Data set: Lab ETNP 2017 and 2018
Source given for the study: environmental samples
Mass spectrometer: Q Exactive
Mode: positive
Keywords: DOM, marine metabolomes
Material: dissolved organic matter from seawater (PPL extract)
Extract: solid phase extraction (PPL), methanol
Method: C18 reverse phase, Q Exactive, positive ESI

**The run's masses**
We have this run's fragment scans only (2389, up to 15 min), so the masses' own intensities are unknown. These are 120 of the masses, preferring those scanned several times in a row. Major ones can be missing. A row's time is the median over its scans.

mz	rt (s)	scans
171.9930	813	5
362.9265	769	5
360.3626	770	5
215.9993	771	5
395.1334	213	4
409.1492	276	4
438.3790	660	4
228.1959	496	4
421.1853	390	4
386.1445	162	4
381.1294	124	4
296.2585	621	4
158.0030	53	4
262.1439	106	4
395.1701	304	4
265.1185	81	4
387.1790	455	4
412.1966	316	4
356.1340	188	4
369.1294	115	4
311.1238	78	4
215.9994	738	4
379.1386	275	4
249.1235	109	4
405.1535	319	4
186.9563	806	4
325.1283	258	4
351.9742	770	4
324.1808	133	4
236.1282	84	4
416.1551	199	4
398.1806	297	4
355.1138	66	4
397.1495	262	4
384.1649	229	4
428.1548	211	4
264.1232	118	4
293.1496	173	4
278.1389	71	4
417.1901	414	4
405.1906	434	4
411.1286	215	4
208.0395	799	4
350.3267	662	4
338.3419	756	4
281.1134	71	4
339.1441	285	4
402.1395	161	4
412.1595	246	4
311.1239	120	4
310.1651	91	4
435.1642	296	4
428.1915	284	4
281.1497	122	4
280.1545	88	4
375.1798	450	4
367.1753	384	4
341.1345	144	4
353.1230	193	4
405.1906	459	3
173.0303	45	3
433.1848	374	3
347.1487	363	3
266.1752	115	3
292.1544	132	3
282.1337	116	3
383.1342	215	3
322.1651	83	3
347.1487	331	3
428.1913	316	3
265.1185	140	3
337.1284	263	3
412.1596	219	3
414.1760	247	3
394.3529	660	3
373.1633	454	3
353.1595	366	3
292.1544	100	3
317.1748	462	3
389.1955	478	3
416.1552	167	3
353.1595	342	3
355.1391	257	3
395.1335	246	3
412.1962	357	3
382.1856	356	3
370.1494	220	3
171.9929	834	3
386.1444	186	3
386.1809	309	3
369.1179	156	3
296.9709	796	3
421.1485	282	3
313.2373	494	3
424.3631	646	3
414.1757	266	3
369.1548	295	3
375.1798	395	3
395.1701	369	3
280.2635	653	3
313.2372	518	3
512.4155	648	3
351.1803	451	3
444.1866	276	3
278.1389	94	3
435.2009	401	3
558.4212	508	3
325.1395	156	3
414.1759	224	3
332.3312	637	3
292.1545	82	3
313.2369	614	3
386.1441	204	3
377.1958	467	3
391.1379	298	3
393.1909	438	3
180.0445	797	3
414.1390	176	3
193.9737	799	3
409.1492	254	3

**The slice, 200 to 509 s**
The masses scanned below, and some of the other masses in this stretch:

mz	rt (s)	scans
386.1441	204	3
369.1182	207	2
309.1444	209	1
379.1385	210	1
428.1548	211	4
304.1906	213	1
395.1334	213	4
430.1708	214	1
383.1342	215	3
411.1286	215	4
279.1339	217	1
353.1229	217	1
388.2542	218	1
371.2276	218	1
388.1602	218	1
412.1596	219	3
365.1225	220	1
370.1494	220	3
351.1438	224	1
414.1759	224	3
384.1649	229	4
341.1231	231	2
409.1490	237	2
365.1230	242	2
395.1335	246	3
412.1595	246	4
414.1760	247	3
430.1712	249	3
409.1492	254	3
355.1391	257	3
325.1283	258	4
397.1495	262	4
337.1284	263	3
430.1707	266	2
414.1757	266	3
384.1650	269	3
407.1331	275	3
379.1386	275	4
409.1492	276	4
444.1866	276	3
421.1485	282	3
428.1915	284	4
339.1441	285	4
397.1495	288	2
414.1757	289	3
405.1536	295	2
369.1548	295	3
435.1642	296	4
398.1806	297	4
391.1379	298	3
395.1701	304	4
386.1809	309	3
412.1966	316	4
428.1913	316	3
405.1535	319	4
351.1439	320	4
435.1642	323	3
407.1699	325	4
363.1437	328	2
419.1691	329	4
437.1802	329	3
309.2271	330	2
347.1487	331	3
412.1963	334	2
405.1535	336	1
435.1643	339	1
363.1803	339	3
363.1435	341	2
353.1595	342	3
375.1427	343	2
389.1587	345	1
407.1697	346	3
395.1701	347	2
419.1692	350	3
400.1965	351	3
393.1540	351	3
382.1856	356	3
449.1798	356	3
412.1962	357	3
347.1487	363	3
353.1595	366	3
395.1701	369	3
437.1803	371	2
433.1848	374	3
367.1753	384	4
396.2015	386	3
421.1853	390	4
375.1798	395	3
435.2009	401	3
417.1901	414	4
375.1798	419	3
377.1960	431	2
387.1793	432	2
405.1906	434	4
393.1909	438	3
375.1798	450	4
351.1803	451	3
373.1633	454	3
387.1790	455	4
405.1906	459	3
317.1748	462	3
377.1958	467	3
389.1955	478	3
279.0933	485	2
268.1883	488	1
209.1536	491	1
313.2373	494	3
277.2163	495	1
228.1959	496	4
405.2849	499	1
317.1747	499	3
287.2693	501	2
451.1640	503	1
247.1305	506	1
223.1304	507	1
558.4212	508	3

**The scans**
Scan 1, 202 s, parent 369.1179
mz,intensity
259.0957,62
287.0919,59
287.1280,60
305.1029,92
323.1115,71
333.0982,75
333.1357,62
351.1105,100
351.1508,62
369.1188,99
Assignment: Tentative composition C17H21O9+. Estimated probability 0.68.
Fragment ions:
369.1188: C17H21O9+ precursor
305.1029: C16H17O6+ (loss of CH2O2 + H2O)
287.0919: C16H15O5+
259.0957: C15H15O4+ (loss of C2H6O5)

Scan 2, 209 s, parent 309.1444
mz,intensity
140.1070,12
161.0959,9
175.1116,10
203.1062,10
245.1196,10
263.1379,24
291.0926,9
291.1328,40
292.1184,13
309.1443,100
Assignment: Composition C15H21N2O5+; not identified further. Estimated probability 0.99.
Fragment ions:
309.1443: C15H21N2O5+ precursor
292.1184: C15H18NO5+ (loss of NH3)
203.1062: C13H15O2+ (loss of C2H6N2O3)
175.1116: C12H15O+ (loss of C3H6N2O4)
161.0959: C11H13O+ (loss of C4H8N2O4)
140.1070: C8H14NO+ (loss of C7H7NO4)

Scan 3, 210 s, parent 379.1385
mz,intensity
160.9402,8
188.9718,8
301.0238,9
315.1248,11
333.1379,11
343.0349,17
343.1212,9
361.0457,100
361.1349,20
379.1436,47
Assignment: Composition C19H23O8+; not identified further. This scan alone may not settle the call.

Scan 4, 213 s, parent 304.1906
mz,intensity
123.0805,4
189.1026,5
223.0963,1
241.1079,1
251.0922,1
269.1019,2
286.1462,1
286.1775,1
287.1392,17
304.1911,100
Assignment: Tentative composition C18H26NO3+. This scan alone may not settle the call.

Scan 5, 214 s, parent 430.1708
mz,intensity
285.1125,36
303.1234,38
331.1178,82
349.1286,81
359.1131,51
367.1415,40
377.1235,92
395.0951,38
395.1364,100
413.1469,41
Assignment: C19H28NO10+; most likely C19H24O10 as [M+NH4]+. No structure assigned. Estimated probability 0.97.
Fragment ions:
377.1235: C19H21O8+ (loss of 2 H2O + NH3)
359.1131: C19H19O7+
349.1286: C18H21O7+
331.1178: C18H19O6+
303.1234: C17H19O5+
285.1125: C17H17O4+

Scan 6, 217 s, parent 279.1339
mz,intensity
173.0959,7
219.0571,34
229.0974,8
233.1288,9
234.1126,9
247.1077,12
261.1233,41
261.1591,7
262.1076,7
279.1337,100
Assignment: C14H19N2O4+; most likely C14H18N2O4 as [M+H]+. No structure assigned. This scan alone may not settle the call. Estimated probability 0.75.
Fragment ions:
279.1337: C14H19N2O4+ precursor
262.1076: C14H16NO4+ (loss of NH3)
261.1233: C14H17N2O3+ (loss of H2O)
247.1077: C13H15N2O3+ (loss of CH4O)
234.1126: C13H16NO3+ (loss of CH3NO)
233.1288: C13H17N2O2+ (loss of CH2O2)
229.0974: C13H13N2O2+
173.0959: C12H13O+ (loss of C2H6N2O3)
Candidates for C14H18N2O4 [M+H]+, with the chance of each:
alpha-ribazole, Cc1cc2ncn(C3OC(CO)C(O)C3O)c2cc1C: 0.10
something else: 0.90

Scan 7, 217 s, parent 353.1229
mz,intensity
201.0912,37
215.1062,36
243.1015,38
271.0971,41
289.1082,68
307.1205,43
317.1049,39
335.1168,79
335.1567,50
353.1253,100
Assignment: Tentative composition C17H21O8+. Estimated probability 0.60.
Fragment ions:
353.1253: C17H21O8+ precursor
289.1082: C16H17O5+ (loss of CH2O2 + H2O)
271.0971: C16H15O4+
243.1015: C15H15O3+ (loss of C2H6O5)
215.1062: C14H15O2+ (loss of C3H6O6)
201.0912: C13H13O2+ (loss of C4H8O6)

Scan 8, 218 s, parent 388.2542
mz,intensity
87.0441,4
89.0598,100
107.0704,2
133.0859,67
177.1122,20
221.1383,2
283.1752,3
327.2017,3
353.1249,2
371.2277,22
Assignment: C16H34O9, seen as [M+NH4]+; assigned to Octaethylene glycol, OCCOCCOCCOCCOCCOCCOCCOCCO. Estimated probability 0.91. Likely class: Organooxygen compounds.
Fragment ions:
371.2277: C16H35O9+ (loss of NH3)
177.1122: C8H17O4+ (piece *CCOCCOCCOCCO)
133.0859: C6H13O3+ (piece *CCOCCOCCO)
89.0598: C4H9O2+ (piece *CCOCCO)
Candidates for C16H34O9 [M+NH4]+, with the chance of each:
Octaethylene glycol, OCCOCCOCCOCCOCCOCCOCCOCCO: 0.91
something else: 0.09

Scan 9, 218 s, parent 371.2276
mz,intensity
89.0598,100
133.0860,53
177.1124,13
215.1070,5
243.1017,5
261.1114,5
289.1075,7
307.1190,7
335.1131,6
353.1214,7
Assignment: Appears at about the same time as scan 8, and the two masses fit one molecule, C16H34O9, as [M+NH4]+ there and [M+H]+ here. [M+H]+ of C16H34O9; best candidate, uncertain: Octaethylene glycol, OCCOCCOCCOCCOCCOCCOCCOCCO. Estimated probability 0.64.
Fragment ions:
177.1124: C8H17O4+ (loss of C8H18O5)
133.0860: C6H13O3+
89.0598: C4H9O2+
Candidates for C16H34O9 [M+H]+, with the chance of each:
Octaethylene glycol, OCCOCCOCCOCCOCCOCCOCCOCCO: 0.64
something else: 0.36

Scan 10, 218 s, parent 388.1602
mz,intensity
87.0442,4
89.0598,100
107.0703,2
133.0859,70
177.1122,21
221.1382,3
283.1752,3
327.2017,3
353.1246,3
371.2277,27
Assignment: C17H26NO9+; most likely C17H22O9 as [M+NH4]+. No structure assigned. Estimated probability 0.87.
Fragment ions:
177.1122: C8H17O4+
133.0859: C6H13O3+
89.0598: C4H9O2+

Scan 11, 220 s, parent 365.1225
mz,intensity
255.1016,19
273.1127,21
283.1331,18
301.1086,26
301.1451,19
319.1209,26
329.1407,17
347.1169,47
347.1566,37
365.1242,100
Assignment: Tentative composition C18H21O8+. Estimated probability 0.85.
Fragment ions:
365.1242: C18H21O8+ precursor
273.1127: C16H17O4+ (loss of C2H4O4)
255.1016: C16H15O3+ (loss of C2H6O5)

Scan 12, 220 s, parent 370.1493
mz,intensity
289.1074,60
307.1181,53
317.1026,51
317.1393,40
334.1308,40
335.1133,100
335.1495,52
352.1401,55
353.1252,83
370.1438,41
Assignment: Composition C17H24NO8+; not identified further. This scan alone may not settle the call. Estimated probability 0.98.
Fragment ions:
352.1401: C17H22NO7+ (loss of H2O)
335.1133: C17H19O7+ (loss of H2O + NH3)
317.1026: C17H17O6+ (loss of 2 H2O + NH3)
307.1181: C16H19O6+ (loss of CH5NO2)
289.1074: C16H17O5+

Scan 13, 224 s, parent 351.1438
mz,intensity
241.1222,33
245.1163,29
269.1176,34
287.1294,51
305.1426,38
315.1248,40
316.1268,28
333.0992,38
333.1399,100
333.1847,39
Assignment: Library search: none. No confident formula.

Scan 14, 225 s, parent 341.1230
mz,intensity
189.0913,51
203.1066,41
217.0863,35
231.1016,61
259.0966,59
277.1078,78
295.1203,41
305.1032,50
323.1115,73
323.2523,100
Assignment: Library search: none. No confident formula. Losses from the precursor: H2O to 323.1115, CH2O2 + H2O to 277.1078.

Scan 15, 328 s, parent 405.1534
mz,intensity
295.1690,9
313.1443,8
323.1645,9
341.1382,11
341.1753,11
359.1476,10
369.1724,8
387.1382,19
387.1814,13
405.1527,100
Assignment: Composition C21H25O8+; not identified further. Possibly formed in the source. Estimated probability 0.94.
Fragment ions:
405.1527: C21H25O8+ precursor
341.1382: C20H21O5+ (loss of CH2O2 + H2O)
313.1443: C19H21O4+ (loss of C2H4O4)

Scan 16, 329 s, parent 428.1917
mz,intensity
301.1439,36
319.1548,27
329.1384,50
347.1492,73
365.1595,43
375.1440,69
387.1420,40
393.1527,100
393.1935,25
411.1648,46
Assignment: C20H30NO9+; most likely C20H26O9 as [M+NH4]+. No structure assigned. Estimated probability 0.95.
Fragment ions:
411.1648: C20H27O9+ (loss of NH3)
375.1440: C20H23O7+ (loss of 2 H2O + NH3)
365.1595: C19H25O7+ (loss of CH5NO2)
347.1492: C19H23O6+
329.1384: C19H21O5+
319.1548: C18H23O5+ (loss of C2H7NO4)
301.1439: C18H21O4+

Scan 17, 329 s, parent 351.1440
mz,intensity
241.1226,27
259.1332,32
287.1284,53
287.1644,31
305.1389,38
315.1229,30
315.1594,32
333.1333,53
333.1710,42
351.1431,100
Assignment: C18H23O7+; most likely C18H22O7 as [M+H]+. No structure assigned. Estimated probability 0.88.
Fragment ions:
351.1431: C18H23O7+ precursor
333.1333: C18H21O6+ (loss of H2O)
315.1229: C18H19O5+ (loss of 2 H2O)
305.1389: C17H21O5+ (loss of CH2O2)
287.1284: C17H19O4+ (loss of CH2O2 + H2O)
259.1332: C16H19O3+ (loss of C2H4O4)
241.1226: C16H17O2+ (loss of C2H6O5)

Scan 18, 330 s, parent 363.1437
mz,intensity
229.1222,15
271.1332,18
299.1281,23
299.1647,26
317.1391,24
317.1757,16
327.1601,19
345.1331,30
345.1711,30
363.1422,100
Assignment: C19H23O7+; most likely C19H22O7 as [M+H]+. No structure assigned. Estimated probability 0.90.
Fragment ions:
363.1422: C19H23O7+ precursor
345.1331: C19H21O6+ (loss of H2O)
317.1391: C18H21O5+ (loss of CH2O2)
299.1281: C18H19O4+ (loss of CH2O2 + H2O)
271.1332: C17H19O3+ (loss of C2H4O4)
229.1222: C15H17O2+ (loss of C4H6O5)

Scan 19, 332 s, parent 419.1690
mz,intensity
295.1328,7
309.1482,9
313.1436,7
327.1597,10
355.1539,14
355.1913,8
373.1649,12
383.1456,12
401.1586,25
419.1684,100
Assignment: Tentative composition C22H27O8+. Estimated probability 0.73.
Fragment ions:
419.1684: C22H27O8+ precursor
401.1586: C22H25O7+ (loss of H2O)
373.1649: C21H25O6+ (loss of CH2O2)
355.1539: C21H23O5+ (loss of CH2O2 + H2O)
327.1597: C20H23O4+ (loss of C2H4O4)
313.1436: C19H21O4+ (loss of C3H6O4)
309.1482: C20H21O3+ (loss of C2H6O5)
295.1328: C19H19O3+ (loss of C3H8O5)

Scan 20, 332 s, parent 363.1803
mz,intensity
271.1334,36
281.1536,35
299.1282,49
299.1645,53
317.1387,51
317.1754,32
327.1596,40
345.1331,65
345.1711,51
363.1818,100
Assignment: C20H27O6+; most likely C20H26O6 as [M+H]+. No structure assigned. Estimated probability 0.91.
Fragment ions:
363.1818: C20H27O6+ precursor
327.1596: C20H23O4+ (loss of 2 H2O)
317.1754: C19H25O4+ (loss of CH2O2)
317.1387: C18H21O5+ (loss of C2H6O)
299.1645: C19H23O3+ (loss of CH2O2 + H2O)
299.1282: C18H19O4+
281.1536: C19H21O2+
271.1334: C17H19O3+ (loss of C3H8O3)

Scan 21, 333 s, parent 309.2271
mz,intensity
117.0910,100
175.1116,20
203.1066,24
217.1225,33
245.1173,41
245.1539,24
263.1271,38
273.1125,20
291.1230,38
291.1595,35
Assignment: C15H33O6+; most likely C15H32O6 as [M+H]+. No structure assigned. Much of the strong signal is not assigned to this ion.

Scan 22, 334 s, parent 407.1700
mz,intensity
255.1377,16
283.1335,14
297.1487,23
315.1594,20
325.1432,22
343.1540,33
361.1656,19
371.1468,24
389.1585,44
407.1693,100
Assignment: C21H27O8+; most likely C21H26O8 as [M+H]+. No structure assigned. Estimated probability 0.83.
Fragment ions:
407.1693: C21H27O8+ precursor
361.1656: C20H25O6+ (loss of CH2O2)
343.1540: C20H23O5+ (loss of CH2O2 + H2O)
325.1432: C20H21O4+
315.1594: C19H23O4+ (loss of C2H4O4)
297.1487: C19H21O3+ (loss of C2H6O5)
283.1335: C18H19O3+ (loss of C3H8O5)
255.1377: C17H19O2+ (loss of C4H8O6)

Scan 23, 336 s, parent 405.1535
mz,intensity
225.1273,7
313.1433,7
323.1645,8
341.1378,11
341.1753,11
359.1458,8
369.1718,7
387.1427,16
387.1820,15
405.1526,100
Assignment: Tentative composition C21H25O8+. This scan alone may not settle the call. Estimated probability 0.78.
Fragment ions:
405.1526: C21H25O8+ precursor
341.1378: C20H21O5+ (loss of CH2O2 + H2O)
313.1433: C19H21O4+ (loss of C2H4O4)
225.1273: C16H17O+ (loss of C5H8O7)

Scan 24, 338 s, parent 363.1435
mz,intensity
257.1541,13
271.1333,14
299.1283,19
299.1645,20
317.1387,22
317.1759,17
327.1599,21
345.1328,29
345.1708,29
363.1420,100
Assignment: Composition C19H23O7+; not identified further. Estimated probability 0.99.
Fragment ions:
363.1420: C19H23O7+ precursor
345.1328: C19H21O6+ (loss of H2O)
317.1387: C18H21O5+ (loss of CH2O2)
299.1283: C18H19O4+ (loss of CH2O2 + H2O)
271.1333: C17H19O3+ (loss of C2H4O4)
257.1541: C17H21O2+ (loss of C2H2O5)

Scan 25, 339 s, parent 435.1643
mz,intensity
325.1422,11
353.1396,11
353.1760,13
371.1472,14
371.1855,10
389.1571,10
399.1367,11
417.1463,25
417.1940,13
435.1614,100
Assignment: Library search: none. No confident formula.

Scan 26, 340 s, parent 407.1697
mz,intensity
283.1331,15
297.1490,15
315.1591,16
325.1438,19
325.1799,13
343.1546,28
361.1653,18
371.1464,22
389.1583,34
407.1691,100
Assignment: C21H27O8+; most likely C21H26O8 as [M+H]+. No structure assigned. Estimated probability 0.85.
Fragment ions:
407.1691: C21H27O8+ precursor
361.1653: C20H25O6+ (loss of CH2O2)
343.1546: C20H23O5+ (loss of CH2O2 + H2O)
325.1438: C20H21O4+
315.1591: C19H23O4+ (loss of C2H4O4)
297.1490: C19H21O3+ (loss of C2H6O5)
283.1331: C18H19O3+ (loss of C3H8O5)

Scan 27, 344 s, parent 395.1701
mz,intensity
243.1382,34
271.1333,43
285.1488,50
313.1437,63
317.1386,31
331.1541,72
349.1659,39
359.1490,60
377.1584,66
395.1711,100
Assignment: C20H27O8+; most likely C20H26O8 as [M+H]+. No structure assigned. Estimated probability 0.88.
Fragment ions:
395.1711: C20H27O8+ precursor
359.1490: C20H23O6+ (loss of 2 H2O)
349.1659: C19H25O6+ (loss of CH2O2)
331.1541: C19H23O5+ (loss of CH2O2 + H2O)
317.1386: C18H21O5+ (loss of C2H6O3)
313.1437: C19H21O4+
285.1488: C18H21O3+ (loss of C2H6O5)
271.1333: C17H19O3+ (loss of C3H8O5)
243.1382: C16H19O2+ (loss of C4H8O6)

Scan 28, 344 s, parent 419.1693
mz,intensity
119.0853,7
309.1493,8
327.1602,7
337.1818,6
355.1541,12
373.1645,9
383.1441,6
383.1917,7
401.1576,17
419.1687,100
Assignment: Tentative composition C22H27O8+. Estimated probability 0.73.
Fragment ions:
419.1687: C22H27O8+ precursor
373.1645: C21H25O6+ (loss of CH2O2)
355.1541: C21H23O5+ (loss of CH2O2 + H2O)
327.1602: C20H23O4+ (loss of C2H4O4)
309.1493: C20H21O3+ (loss of C2H6O5)
119.0853: C9H11+

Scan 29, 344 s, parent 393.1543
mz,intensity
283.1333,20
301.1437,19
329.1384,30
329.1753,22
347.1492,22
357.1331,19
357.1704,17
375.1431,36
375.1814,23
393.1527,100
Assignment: C20H25O8+; most likely C20H24O8 as [M+H]+. No structure assigned. Estimated probability 0.89.
Fragment ions:
393.1527: C20H25O8+ precursor
375.1431: C20H23O7+ (loss of H2O)
357.1331: C20H21O6+ (loss of 2 H2O)
347.1492: C19H23O6+ (loss of CH2O2)
329.1384: C19H21O5+ (loss of CH2O2 + H2O)
301.1437: C18H21O4+ (loss of C2H4O4)
283.1333: C18H19O3+ (loss of C2H6O5)

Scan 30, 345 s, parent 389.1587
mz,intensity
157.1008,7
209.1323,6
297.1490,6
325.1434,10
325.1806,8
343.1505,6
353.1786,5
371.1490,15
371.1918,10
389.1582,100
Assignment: Tentative composition C21H25O7+. Estimated probability 0.79.
Fragment ions:
389.1582: C21H25O7+ precursor
371.1490: C21H23O6+ (loss of H2O)
325.1434: C20H21O4+ (loss of CH2O2 + H2O)
297.1490: C19H21O3+ (loss of C2H4O4)
209.1323: C16H17+ (loss of C5H8O7)
157.1008: C12H13+

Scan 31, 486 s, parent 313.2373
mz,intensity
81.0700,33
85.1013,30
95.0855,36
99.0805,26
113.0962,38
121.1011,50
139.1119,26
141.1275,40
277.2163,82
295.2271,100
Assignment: Composition C18H33O4+; not identified further. This scan alone may not settle the call. Estimated probability 0.97.
Fragment ions:
295.2271: C18H31O3+ (loss of H2O)
277.2163: C18H29O2+ (loss of 2 H2O)
141.1275: C9H17O+ (loss of C9H16O3)
139.1119: C9H15O+ (loss of C9H18O3)
121.1011: C9H13+ (loss of C9H20O4)
113.0962: C7H13O+
99.0805: C6H11O+
95.0855: C7H11+
85.1013: C6H13+
81.0700: C6H9+
Candidates for C18H32O4 [M+H]+, with the chance of each:
CCCCCC1OC1CC1OC1CCCCCCCC(=O)O: 0.06
something else: 0.94

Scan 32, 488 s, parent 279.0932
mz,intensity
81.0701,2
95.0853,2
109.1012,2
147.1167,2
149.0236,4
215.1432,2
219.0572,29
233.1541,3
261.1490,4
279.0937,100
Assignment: Composition C18H16OP+; not identified further.

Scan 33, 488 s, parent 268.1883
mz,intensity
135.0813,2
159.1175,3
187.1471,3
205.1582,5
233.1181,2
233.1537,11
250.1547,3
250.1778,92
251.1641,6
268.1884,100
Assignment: Tentative composition C13H27NNaO3+. This scan alone may not settle the call. Estimated probability 0.78.
Fragment ions:
268.1884: C13H27NNaO3+ precursor
250.1778: C13H25NNaO2+ (loss of H2O)

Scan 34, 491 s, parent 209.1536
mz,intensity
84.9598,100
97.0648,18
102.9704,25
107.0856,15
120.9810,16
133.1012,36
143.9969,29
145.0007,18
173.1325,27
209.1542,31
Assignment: C13H21O2+; most likely C13H20O2 as [M+H]+. No structure assigned.

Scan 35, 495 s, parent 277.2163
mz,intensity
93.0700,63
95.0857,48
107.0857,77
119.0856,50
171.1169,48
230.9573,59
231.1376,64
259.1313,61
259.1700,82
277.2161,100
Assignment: Composition C18H29O2+; not identified further. Estimated probability 0.99.
Fragment ions:
277.2161: C18H29O2+ precursor
119.0856: C9H11+ (loss of C9H18O2)
107.0857: C8H11+ (loss of C10H18O2)
95.0857: C7H11+ (loss of C11H18O2)
93.0700: C7H9+ (loss of C11H20O2)

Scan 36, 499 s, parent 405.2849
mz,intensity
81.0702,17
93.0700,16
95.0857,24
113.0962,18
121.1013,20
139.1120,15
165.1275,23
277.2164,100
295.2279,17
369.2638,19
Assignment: A weak lead: MG 18:1;O3, C21H40O7, [M+H]+. Estimated probability 0.53.
Fragment ions:
369.2638: C21H37O5+ (loss of 2 H2O)
295.2279: C18H31O3+
277.2164: C18H29O2+
165.1275: C11H17O+
139.1120: C9H15O+
121.1013: C9H13+
113.0962: C7H13O+
95.0857: C7H11+
93.0700: C7H9+
81.0702: C6H9+

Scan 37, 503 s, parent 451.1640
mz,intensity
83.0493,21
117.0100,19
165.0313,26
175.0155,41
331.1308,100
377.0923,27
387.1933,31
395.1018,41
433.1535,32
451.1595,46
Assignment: Tentative composition C19H33O8P2+. Estimated probability 0.61.
Fragment ions:
451.1595: C19H33O8P2+ precursor
433.1535: C19H31O7P2+ (loss of H2O)
395.1018: C15H25O8P2+ (loss of C4H8)
377.0923: C15H23O7P2+ (loss of C4H10O)
175.0155: C6H8O4P+
165.0313: C5H10O4P+
83.0493: C5H7O+

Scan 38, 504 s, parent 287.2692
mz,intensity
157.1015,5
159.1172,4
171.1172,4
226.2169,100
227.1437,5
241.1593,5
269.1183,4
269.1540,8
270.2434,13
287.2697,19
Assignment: C16H35N2O2+; most likely C16H34N2O2 as [M+H]+. No structure assigned. This scan alone may not settle the call. Estimated probability 0.90.
Fragment ions:
287.2697: C16H35N2O2+ precursor
270.2434: C16H32NO2+ (loss of NH3)
226.2169: C14H28NO+ (loss of C2H7NO)

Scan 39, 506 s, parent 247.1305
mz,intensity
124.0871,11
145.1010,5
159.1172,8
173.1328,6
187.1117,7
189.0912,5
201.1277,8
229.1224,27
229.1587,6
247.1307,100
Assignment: Tentative composition C13H20NaO3+.

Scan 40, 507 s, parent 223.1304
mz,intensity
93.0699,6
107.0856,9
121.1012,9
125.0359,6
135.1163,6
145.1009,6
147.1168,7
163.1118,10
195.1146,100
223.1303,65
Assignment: Tentative composition C11H20NaO3+. This scan alone may not settle the call. Much of the strong signal is not assigned to this ion.

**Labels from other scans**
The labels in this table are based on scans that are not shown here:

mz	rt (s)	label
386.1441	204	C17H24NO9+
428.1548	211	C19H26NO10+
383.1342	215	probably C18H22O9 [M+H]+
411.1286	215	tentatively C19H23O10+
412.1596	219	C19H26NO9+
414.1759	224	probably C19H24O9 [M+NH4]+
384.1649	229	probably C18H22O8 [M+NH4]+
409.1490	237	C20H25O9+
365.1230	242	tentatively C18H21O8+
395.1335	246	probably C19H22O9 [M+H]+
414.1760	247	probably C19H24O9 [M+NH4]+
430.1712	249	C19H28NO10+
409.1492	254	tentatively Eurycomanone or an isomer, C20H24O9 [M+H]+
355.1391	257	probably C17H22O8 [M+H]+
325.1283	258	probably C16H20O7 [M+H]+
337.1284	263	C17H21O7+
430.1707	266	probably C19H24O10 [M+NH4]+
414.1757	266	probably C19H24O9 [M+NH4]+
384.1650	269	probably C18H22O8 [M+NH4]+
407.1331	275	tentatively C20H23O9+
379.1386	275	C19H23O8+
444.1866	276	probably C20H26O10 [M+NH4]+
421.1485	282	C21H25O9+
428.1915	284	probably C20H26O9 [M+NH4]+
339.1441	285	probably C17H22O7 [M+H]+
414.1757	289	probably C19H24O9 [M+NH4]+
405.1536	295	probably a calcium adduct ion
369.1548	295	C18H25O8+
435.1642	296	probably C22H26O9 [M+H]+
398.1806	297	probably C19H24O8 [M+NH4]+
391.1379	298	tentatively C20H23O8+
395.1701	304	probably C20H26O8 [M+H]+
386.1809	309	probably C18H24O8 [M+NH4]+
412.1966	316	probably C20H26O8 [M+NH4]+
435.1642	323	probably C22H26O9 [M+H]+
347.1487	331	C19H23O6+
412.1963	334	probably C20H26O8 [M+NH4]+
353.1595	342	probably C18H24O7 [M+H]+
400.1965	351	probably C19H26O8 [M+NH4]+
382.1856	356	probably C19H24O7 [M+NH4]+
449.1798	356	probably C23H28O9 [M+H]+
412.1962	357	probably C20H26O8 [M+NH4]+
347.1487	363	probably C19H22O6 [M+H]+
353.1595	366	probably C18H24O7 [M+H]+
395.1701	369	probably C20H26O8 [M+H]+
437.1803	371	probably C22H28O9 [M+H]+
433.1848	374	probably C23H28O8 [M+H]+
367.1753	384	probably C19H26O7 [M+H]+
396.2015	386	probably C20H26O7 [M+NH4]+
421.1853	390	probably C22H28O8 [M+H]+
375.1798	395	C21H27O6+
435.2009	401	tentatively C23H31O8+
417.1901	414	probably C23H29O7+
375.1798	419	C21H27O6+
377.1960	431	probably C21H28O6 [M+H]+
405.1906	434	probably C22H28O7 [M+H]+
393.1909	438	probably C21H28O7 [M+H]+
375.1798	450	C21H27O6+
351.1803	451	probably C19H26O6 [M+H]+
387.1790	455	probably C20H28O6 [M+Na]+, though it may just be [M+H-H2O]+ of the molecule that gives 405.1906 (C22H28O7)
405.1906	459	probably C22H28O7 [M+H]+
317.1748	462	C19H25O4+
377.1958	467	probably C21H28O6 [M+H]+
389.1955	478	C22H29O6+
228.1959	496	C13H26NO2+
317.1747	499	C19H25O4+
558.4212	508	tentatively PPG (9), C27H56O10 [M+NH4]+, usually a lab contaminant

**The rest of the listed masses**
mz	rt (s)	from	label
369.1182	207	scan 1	tentatively C17H21O9+
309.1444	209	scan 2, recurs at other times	C15H21N2O5+ (perhaps background, or a peak's tail)
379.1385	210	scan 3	probably C19H23O8+
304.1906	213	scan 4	tentatively C18H26NO3+
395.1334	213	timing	probably [M+H-H2O]+ of the molecule that gives 430.1708 (C19H24O10)
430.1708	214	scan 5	probably C19H24O10 [M+NH4]+
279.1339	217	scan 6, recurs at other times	probably C14H18N2O4 [M+H]+ (perhaps background, or a peak's tail)
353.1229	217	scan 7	tentatively C17H21O8+
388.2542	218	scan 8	Octaethylene glycol, C16H34O9 [M+NH4]+, usually a lab contaminant
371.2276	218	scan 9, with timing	probably [M+H]+ of the molecule that gives 388.2542 (Octaethylene glycol), usually a lab contaminant
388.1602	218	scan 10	probably C17H22O9 [M+NH4]+
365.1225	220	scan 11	tentatively C18H21O8+
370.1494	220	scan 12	probably C17H24NO8+
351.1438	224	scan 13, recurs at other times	unassigned (perhaps background, or a peak's tail)
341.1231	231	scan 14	unassigned
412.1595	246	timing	probably [M+NH4]+ of the molecule that gives 395.1335 (C19H22O9)
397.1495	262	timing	probably [M+H]+ of the molecule that gives 414.1757 (C19H24O9)
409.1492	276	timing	probably [M+H-H2O]+ of the molecule that gives 444.1866 (C20H26O10)
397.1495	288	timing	probably [M+H]+ of the molecule that gives 414.1757 (C19H24O9)
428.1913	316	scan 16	probably C20H26O9 [M+NH4]+
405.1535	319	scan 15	probably C21H25O8+
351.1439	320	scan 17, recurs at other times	probably C18H22O7 [M+H]+ (perhaps background, or a peak's tail)
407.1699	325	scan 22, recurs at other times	probably C21H26O8 [M+H]+ (perhaps background, or a peak's tail)
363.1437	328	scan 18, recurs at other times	probably C19H22O7 [M+H]+ (perhaps background, or a peak's tail)
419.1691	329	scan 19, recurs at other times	tentatively C22H27O8+ (perhaps background, or a peak's tail)
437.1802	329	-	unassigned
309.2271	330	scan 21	probably C15H32O6 [M+H]+ (the spectrum may be mixed)
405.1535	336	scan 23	tentatively C21H25O8+
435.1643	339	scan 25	unassigned
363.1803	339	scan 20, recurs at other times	probably C20H26O6 [M+H]+ (perhaps background, or a peak's tail)
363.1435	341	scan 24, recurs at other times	C19H23O7+ (perhaps background, or a peak's tail)
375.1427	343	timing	probably [M+Na]+ of the molecule that gives 353.1595 (C18H24O7)
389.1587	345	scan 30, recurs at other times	tentatively C21H25O7+ (perhaps background, or a peak's tail)
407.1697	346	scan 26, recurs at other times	probably C21H26O8 [M+H]+ (perhaps background, or a peak's tail)
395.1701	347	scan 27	probably C20H26O8 [M+H]+
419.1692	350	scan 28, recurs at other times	tentatively C22H27O8+ (perhaps background, or a peak's tail)
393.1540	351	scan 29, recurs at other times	probably C20H24O8 [M+H]+ (perhaps background, or a peak's tail)
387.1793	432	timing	probably [M+H-H2O]+ of the molecule that gives 405.1906 (C22H28O7)
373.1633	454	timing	probably [M+Na]+ of the molecule that gives 351.1803 (C19H26O6)
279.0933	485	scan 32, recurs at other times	probably C18H16OP+ (perhaps background, or a peak's tail)
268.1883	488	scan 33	tentatively C13H27NNaO3+
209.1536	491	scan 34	probably C13H20O2 [M+H]+
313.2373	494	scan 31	probably C18H33O4+
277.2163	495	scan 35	C18H29O2+
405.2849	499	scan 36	tentatively MG 18:1;O3, C21H40O7 [M+H]+
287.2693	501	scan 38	probably C16H34N2O2 [M+H]+
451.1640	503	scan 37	tentatively C19H33O8P2+
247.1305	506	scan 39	tentatively C13H20NaO3+
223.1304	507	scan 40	tentatively C11H20NaO3+ (the spectrum may be mixed)

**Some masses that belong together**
- At 214 s, 2 masses probably come from one molecule, C19H24O10: 430.1708 [M+NH4]+ and 395.1334 [M+H-H2O]+.
- At 218 s, 2 masses probably come from one molecule, Octaethylene glycol (C16H34O9), usually a lab contaminant: 388.2542 [M+NH4]+ and 371.2276 [M+H]+.
- At 246 s, 2 masses probably come from one molecule, C19H22O9: 395.1335 [M+H]+ and 412.1595 [M+NH4]+.
- At 266 s, 2 masses probably come from one molecule, C19H24O9: 414.1757 [M+NH4]+ and 397.1495 [M+H]+.
- At 276 s, 2 masses probably come from one molecule, C20H26O10: 444.1866 [M+NH4]+ and 409.1492 [M+H-H2O]+.
- At 289 s, 2 masses probably come from one molecule, C19H24O9: 414.1757 [M+NH4]+ and 397.1495 [M+H]+.
- At 342 s, 2 masses probably come from one molecule, C18H24O7: 353.1595 [M+H]+ and 375.1427 [M+Na]+.
- At 434 s, 2 masses probably come from one molecule, C22H28O7: 405.1906 [M+H]+ and 387.1793 [M+H-H2O]+.
- At 451 s, 2 masses probably come from one molecule, C19H26O6: 351.1803 [M+H]+ and 373.1633 [M+Na]+.